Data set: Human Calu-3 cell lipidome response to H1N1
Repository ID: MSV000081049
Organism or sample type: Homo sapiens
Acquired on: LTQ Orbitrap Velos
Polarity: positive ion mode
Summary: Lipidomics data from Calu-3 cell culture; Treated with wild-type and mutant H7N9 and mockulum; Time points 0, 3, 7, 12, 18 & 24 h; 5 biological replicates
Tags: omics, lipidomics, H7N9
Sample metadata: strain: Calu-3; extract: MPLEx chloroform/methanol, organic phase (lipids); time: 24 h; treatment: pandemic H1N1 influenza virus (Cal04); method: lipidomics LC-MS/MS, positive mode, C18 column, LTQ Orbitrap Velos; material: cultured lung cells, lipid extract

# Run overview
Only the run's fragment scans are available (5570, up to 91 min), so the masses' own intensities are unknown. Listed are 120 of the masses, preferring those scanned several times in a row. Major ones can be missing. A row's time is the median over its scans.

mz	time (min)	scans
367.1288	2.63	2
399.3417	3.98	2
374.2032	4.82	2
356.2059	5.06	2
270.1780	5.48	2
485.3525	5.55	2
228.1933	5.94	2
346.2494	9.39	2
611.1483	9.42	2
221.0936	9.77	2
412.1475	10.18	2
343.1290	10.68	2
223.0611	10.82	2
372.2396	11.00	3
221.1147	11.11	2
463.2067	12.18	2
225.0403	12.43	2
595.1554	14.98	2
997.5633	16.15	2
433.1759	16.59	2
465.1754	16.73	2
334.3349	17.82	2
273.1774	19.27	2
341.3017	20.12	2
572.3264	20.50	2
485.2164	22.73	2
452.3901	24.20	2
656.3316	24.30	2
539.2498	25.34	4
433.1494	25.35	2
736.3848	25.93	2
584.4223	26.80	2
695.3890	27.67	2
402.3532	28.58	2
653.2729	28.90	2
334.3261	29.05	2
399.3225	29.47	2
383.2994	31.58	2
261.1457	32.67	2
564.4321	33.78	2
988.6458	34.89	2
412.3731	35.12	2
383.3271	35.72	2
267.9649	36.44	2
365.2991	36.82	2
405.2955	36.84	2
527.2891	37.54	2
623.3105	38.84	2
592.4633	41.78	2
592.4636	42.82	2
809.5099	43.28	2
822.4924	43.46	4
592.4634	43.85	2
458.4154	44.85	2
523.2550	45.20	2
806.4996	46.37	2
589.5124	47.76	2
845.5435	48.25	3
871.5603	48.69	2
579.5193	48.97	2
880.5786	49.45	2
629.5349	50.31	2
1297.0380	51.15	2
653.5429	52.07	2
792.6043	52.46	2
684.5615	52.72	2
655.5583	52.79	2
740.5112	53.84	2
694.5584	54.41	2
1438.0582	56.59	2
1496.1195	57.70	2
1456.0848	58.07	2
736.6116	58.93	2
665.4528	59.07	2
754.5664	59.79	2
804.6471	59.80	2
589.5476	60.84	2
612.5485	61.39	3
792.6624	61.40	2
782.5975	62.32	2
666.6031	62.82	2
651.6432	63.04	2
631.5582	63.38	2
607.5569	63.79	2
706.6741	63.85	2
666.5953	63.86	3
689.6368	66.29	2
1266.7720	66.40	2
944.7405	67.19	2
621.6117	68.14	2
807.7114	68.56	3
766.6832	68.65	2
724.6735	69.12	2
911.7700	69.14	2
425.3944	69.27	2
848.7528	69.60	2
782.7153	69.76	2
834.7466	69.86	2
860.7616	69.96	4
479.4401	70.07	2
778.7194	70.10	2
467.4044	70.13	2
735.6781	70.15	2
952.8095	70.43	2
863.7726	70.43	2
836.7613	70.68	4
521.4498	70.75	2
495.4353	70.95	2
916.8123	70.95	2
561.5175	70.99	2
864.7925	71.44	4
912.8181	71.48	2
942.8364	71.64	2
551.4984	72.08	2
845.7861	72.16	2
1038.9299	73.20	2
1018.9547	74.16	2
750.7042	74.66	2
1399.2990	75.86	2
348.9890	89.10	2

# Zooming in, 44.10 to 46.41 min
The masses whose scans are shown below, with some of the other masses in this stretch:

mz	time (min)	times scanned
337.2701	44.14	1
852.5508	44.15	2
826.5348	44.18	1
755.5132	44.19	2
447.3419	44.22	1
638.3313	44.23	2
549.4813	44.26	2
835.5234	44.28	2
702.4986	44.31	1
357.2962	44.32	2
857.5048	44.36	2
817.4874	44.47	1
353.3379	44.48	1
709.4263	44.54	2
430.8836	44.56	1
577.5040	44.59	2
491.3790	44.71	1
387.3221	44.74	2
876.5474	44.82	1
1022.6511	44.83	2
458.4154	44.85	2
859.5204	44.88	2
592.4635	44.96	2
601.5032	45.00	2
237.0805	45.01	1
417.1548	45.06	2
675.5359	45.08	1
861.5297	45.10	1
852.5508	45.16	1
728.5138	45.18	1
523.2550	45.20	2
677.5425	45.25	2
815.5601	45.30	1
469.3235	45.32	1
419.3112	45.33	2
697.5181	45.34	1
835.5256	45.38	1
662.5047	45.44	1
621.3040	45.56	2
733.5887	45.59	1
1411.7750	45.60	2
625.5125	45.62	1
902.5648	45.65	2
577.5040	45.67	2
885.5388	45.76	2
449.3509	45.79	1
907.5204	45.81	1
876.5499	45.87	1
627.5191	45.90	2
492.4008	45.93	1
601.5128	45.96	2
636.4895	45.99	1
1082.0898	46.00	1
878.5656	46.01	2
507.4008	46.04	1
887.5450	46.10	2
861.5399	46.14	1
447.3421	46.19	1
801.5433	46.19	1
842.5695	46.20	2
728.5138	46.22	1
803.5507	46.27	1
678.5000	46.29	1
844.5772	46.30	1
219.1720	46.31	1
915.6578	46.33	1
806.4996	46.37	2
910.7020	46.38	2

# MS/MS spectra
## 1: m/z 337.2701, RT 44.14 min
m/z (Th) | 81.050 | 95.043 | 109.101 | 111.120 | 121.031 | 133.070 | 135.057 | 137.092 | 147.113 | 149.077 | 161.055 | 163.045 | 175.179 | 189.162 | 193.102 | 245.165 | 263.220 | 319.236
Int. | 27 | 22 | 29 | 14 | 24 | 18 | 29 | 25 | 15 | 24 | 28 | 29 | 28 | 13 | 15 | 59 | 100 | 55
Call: Composition C21H37O3+; not identified further. This scan alone may not settle the call. Much of the strong signal is not assigned to this ion.

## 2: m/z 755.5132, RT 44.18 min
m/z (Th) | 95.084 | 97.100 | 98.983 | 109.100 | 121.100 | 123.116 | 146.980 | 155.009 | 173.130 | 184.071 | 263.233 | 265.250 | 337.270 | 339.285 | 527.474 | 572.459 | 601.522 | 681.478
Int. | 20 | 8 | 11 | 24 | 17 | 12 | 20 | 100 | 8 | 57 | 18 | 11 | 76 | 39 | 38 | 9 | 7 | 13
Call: Low-mass fragments fit 173.130 C13H17+, 123.116 C9H15+, 121.100 C9H13+, 109.100 C8H13+, 97.100 C7H13+, 95.084 C7H11+. Formula: undetermined. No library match.

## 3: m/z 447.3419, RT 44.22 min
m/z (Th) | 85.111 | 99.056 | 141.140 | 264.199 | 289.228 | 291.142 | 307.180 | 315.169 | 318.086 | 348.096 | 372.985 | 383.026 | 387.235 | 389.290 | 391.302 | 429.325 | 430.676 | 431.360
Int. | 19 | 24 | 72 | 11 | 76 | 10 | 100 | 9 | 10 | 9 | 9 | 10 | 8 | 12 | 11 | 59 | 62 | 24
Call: Tentative composition C28H47O4+. This scan alone may not settle the call. Much of the strong signal is not assigned to this ion.

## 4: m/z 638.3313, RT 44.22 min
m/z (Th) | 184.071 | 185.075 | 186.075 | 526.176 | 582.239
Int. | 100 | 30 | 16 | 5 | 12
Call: Tentative composition C33H54NO7P2+. Another ion of the same compound would help confirm this. Confidence 0.76.
Peak assignments:
  184.071: C5H15NO4P+

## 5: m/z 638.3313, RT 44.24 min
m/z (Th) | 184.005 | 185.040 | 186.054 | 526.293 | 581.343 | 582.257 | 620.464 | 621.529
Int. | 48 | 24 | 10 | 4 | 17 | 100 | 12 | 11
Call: Tentative composition C33H54NO7P2+. Another ion of the same compound would help confirm this. Much of the strong signal is not assigned to this ion.

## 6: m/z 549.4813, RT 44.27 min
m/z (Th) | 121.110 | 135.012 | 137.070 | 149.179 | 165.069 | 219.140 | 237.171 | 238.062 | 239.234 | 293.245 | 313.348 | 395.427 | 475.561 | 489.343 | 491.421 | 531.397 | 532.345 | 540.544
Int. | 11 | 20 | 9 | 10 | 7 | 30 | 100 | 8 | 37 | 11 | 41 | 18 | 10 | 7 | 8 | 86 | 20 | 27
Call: Composition C35H65O4+; not identified further. This scan alone may not settle the call.

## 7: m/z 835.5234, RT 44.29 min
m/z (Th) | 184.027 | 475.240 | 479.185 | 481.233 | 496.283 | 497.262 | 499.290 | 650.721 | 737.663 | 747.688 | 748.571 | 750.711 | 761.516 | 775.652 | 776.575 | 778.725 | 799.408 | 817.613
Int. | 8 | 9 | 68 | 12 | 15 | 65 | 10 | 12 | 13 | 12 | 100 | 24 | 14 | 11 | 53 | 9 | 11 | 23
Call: Tentative composition C43H80O13P+. Another ion of the same compound would help confirm this.

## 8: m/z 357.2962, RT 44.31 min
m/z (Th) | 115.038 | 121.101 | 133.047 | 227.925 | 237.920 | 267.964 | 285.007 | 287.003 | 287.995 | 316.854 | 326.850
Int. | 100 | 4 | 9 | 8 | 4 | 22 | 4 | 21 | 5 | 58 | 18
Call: Tentative composition C21H41O4+.

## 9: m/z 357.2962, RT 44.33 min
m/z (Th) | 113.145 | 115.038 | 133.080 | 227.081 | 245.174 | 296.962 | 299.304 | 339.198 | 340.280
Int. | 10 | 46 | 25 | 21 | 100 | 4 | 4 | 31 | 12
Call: Tentative composition C21H41O4+.

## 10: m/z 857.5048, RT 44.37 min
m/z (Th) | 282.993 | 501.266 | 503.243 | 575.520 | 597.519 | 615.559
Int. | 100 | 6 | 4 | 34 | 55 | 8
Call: Composition C43H79NaO13P+; not identified further. This scan alone may not settle the call.

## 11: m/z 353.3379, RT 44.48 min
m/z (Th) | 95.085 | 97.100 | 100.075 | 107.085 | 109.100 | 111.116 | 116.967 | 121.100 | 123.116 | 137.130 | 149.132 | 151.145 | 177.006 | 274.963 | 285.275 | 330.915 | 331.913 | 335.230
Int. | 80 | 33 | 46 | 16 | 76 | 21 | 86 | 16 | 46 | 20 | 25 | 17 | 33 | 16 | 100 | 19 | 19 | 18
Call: Likely formula C23H44O2 ([M+H]+, ion C23H45O2+). This scan alone may not settle the call. Confidence 0.83.
Peak assignments:
  95.085: C7H11+
  97.100: C7H13+
  107.085: C8H11+
  109.100: C8H13+
  111.116: C8H15+
  121.100: C9H13+
  123.116: C9H15+
  149.132: C11H17+
  285.275: C18H37O2+ loss of C5H8

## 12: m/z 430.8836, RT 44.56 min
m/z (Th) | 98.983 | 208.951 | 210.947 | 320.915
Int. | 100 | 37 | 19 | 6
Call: Reads as inorganic or metal-containing ion. Confidence 0.80.

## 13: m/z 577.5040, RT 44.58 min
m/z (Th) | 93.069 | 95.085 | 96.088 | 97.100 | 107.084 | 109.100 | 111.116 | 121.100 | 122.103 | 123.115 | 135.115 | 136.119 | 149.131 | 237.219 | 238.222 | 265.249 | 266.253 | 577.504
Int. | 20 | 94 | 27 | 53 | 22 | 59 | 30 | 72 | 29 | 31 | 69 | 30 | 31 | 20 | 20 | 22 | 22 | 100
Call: Low-mass fragments fit 149.131 C11H17+, 135.115 C10H15+, 123.115 C9H15+, 121.100 C9H13+, 111.116 C8H15+, 109.100 C8H13+, 107.084 C8H11+, 97.100 C7H13+, 95.085 C7H11+, 93.069 C7H9+. Formula candidates: C39H65N2O+ 0.18. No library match.

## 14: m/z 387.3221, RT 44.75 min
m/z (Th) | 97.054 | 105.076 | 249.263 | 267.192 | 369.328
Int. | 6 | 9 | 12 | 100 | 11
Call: Composition C26H43O2+; not identified further. This scan alone may not settle the call. Much of the strong signal is not assigned to this ion.

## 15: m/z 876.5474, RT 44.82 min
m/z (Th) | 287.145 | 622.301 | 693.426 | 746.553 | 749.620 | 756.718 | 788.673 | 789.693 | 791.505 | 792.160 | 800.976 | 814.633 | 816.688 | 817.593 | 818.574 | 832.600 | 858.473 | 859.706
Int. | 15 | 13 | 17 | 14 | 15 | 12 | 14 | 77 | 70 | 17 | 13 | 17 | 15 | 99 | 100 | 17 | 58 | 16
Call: Tentative composition C43H84NNaO13P+. Another ion of the same compound would help confirm this.

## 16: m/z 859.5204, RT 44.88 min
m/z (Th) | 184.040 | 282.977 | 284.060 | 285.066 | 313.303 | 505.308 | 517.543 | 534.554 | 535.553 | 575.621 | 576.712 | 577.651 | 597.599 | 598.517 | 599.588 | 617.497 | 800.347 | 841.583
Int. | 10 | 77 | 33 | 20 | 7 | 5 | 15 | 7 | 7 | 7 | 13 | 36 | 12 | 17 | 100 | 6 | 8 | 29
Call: Tentative composition C43H81NaO13P+. This scan alone may not settle the call.

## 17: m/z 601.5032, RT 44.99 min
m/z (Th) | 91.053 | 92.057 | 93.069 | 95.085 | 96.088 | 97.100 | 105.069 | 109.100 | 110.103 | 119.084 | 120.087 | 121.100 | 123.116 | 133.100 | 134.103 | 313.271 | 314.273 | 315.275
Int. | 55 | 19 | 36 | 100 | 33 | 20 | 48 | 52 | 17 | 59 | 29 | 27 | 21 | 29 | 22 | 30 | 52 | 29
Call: Low-mass fragments fit 133.100 C10H13+, 123.116 C9H15+, 121.100 C9H13+, 119.084 C9H11+, 109.100 C8H13+, 105.069 C8H9+, 97.100 C7H13+, 95.085 C7H11+, 93.069 C7H9+, 91.053 C7H7+. Possible markers: 91.053 (benzyl or tropylium). Formula: undetermined. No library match.

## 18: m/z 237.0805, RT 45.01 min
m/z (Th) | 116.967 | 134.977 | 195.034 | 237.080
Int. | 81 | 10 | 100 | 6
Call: Reads as inorganic or metal-containing ion. Confidence 0.93.

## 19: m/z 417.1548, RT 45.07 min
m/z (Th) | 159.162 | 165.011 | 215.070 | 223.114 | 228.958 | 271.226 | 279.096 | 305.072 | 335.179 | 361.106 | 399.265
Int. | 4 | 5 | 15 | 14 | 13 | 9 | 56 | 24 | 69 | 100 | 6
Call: Tentative composition C19H31O6P2+. This scan alone may not settle the call.

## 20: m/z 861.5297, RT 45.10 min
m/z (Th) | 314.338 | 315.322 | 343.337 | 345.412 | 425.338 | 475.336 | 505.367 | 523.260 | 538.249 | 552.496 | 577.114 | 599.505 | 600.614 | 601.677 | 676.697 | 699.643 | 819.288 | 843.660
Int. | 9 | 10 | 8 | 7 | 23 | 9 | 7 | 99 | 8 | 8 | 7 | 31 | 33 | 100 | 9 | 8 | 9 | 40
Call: Tentative composition C50H79NaO8P+. Another ion of the same compound would help confirm this.

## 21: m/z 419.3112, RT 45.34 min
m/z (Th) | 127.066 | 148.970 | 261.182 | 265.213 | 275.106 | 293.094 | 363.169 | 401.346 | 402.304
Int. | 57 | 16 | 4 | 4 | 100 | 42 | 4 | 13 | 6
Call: Tentative composition C26H43O4+. This scan alone may not settle the call. Much of the strong signal is not assigned to this ion.

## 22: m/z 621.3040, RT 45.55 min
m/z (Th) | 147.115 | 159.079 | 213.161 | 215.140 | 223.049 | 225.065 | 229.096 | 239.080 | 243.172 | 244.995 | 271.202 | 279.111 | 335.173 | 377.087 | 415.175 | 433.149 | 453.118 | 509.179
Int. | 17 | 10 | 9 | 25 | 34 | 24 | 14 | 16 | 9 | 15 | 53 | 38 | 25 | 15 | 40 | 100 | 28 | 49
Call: Low-mass fragments fit 147.115 C11H15+. Formula candidates: C33H51O7P2+ 0.25. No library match.

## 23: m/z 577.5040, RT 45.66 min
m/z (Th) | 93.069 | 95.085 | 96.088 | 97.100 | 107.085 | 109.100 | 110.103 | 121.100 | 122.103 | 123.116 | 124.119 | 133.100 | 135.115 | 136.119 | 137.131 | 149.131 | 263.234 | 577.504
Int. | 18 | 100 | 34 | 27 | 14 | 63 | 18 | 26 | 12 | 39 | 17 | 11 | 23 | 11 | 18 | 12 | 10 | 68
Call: Low-mass fragments fit 149.131 C11H17+, 137.131 C10H17+, 135.115 C10H15+, 133.100 C10H13+, 123.116 C9H15+, 121.100 C9H13+, 109.100 C8H13+, 107.085 C8H11+, 97.100 C7H13+, 95.085 C7H11+, 93.069 C7H9+. Formula candidates: C39H65N2O+ 0.14. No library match.

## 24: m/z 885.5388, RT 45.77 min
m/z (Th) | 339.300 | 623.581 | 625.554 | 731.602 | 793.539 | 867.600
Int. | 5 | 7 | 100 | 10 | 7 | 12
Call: Tentative composition C47H82O13P+. Another ion of the same compound would help confirm this.

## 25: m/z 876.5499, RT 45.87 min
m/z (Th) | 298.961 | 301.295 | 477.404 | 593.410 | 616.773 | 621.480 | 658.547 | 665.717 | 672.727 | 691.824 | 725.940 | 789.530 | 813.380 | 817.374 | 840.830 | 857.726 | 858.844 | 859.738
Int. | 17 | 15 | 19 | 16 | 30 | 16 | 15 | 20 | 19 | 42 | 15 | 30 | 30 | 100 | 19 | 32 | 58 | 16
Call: Tentative composition C43H84NNaO13P+. Another ion of the same compound would help confirm this. Much of the strong signal is not assigned to this ion.

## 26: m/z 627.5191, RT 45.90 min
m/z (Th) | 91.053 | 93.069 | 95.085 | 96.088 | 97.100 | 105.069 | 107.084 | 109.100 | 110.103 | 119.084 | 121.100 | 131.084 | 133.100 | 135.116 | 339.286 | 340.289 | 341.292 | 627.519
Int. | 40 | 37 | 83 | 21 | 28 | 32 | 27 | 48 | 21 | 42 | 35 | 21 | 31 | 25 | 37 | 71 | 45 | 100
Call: Low-mass fragments fit 135.116 C10H15+, 133.100 C10H13+, 131.084 C10H11+, 121.100 C9H13+, 119.084 C9H11+, 109.100 C8H13+, 107.084 C8H11+, 105.069 C8H9+, 97.100 C7H13+, 95.085 C7H11+, 93.069 C7H9+, 91.053 C7H7+. Possible markers: 91.053 (benzyl or tropylium). Formula: undetermined. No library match.

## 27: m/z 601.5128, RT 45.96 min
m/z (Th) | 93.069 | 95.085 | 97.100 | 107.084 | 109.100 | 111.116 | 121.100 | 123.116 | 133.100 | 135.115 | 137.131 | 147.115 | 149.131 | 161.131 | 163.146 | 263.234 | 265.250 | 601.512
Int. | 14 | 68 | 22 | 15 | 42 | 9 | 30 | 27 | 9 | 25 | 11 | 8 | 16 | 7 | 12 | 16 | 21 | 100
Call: Likely formula C39H70O5 ([M+H-H2O]+, ion C39H69O4+). Confidence 0.84.
Peak assignments:
  93.069: C7H9+
  95.085: C7H11+
  97.100: C7H13+
  107.084: C8H11+
  109.100: C8H13+
  111.116: C8H15+
  121.100: C9H13+
  123.116: C9H15+
  133.100: C10H13+
  135.115: C10H15+
  137.131: C10H17+
  147.115: C11H15+
  149.131: C11H17+
  161.131: C12H17+
  163.146: C12H19+
  263.234: C18H31O+
  265.250: C18H33O+
  601.512: precursor

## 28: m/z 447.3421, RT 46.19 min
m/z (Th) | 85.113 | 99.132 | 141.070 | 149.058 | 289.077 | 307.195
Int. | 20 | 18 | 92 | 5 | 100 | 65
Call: Tentative composition C28H47O4+. This scan alone may not settle the call. Much of the strong signal is not assigned to this ion.

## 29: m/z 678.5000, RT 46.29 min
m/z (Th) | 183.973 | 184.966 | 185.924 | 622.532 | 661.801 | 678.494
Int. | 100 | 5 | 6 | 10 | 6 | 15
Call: Tentative composition C36H73NO8P+. This scan alone may not settle the call. Much of the strong signal is not assigned to this ion.

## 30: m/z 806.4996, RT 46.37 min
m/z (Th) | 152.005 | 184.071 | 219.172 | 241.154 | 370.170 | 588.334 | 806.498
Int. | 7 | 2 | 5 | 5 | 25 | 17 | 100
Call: Tentatively CC(C)Cc1cc(Cn2c(=O)n(Cc3cc(CC(C)C)c(O)c(C(C)(C)C)c3)c(=O)n(Cc3cc(CC(C)C)c(O)c(C(C)(C)C)c3)c2=O)cc(C(C)(C)C)c1O or a related isomer (C48H69N3O6, [M+Na]+). Confidence 0.51.
Peak assignments:
  152.005: C3H3N3NaO3+
  184.071: C10H11NNaO+
  219.172: C15H23O+
  241.154: C15H22NaO+
  370.170: C18H25N3NaO4+
  588.334: C33H47N3NaO5+
  806.498: precursor

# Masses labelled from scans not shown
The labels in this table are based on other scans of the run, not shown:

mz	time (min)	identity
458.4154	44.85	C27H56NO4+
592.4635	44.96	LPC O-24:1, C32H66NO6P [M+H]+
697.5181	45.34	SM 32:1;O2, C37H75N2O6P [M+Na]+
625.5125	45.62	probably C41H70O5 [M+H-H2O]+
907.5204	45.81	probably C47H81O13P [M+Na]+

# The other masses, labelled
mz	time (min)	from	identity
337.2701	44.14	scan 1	probably C21H37O3+ (the spectrum may be mixed)
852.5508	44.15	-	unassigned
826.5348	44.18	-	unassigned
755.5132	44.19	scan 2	unassigned
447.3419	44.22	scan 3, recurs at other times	tentatively C28H47O4+ (the spectrum may be mixed) (perhaps background, or a peak's tail)
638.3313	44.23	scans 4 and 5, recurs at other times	tentatively C33H54NO7P2+ (perhaps background, or a peak's tail)
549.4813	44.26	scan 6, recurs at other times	probably C35H65O4+ (perhaps background, or a peak's tail)
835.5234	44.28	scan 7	tentatively C43H80O13P+
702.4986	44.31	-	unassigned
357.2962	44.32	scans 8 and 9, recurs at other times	tentatively C21H41O4+ (perhaps background, or a peak's tail)
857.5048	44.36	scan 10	probably C43H79NaO13P+
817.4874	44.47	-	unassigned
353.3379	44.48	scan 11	probably C23H44O2 [M+H]+
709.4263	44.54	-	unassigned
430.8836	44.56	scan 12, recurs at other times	probably an inorganic or metal-containing ion (perhaps background, or a peak's tail)
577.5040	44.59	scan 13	unassigned
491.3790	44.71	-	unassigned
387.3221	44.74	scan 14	probably C26H43O2+ (the spectrum may be mixed)
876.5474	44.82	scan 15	tentatively C43H84NNaO13P+
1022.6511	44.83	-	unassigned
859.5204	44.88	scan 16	tentatively C43H81NaO13P+
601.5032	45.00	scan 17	unassigned
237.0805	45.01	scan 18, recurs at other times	probably an inorganic or metal-containing ion (perhaps background, or a peak's tail)
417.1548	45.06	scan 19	tentatively C19H31O6P2+
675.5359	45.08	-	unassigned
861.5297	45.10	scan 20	tentatively C50H79NaO8P+
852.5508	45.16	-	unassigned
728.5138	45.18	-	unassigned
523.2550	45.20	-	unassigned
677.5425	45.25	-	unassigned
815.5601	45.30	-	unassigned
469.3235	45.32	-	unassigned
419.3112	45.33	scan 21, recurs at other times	tentatively C26H43O4+ (the spectrum may be mixed) (perhaps background, or a peak's tail)
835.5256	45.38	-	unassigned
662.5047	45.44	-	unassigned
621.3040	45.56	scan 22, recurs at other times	unassigned (perhaps background, or a peak's tail)
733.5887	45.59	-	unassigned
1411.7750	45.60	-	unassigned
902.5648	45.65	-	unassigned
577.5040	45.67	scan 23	unassigned
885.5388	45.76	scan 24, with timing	probably [M+H]+ of the molecule that gives 907.5204 (C47H81O13P)
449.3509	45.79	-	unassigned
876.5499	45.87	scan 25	tentatively C43H84NNaO13P+ (the spectrum may be mixed)
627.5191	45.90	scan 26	unassigned
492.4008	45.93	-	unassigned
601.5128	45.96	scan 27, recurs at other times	probably C39H70O5 [M+H-H2O]+ (perhaps background, or a peak's tail)
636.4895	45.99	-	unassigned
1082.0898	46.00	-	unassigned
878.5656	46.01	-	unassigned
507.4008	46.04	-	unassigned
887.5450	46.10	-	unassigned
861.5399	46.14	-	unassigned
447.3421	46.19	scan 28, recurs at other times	tentatively C28H47O4+ (the spectrum may be mixed) (perhaps background, or a peak's tail)
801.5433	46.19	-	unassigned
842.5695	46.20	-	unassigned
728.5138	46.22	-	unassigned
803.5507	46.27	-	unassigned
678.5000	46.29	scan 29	tentatively C36H73NO8P+ (the spectrum may be mixed)
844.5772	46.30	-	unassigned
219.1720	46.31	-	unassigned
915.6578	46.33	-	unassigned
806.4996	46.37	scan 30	tentatively CC(C)Cc1cc(Cn2c(=O)n(Cc3cc(CC(C)C)c(O)c(C(C)(C)C)c3)c(=O)n(Cc3cc(CC(C)C)c(O)c(C(C)(C)C)c3)c2=O)cc(C(C)(C)C)c1O or an isomer, C48H69N3O6 [M+Na]+, usually a lab contaminant
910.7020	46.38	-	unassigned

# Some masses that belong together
- At 45.81 min, 2 masses probably come from one molecule, C47H81O13P: 907.5204 [M+Na]+ and 885.5388 [M+H]+.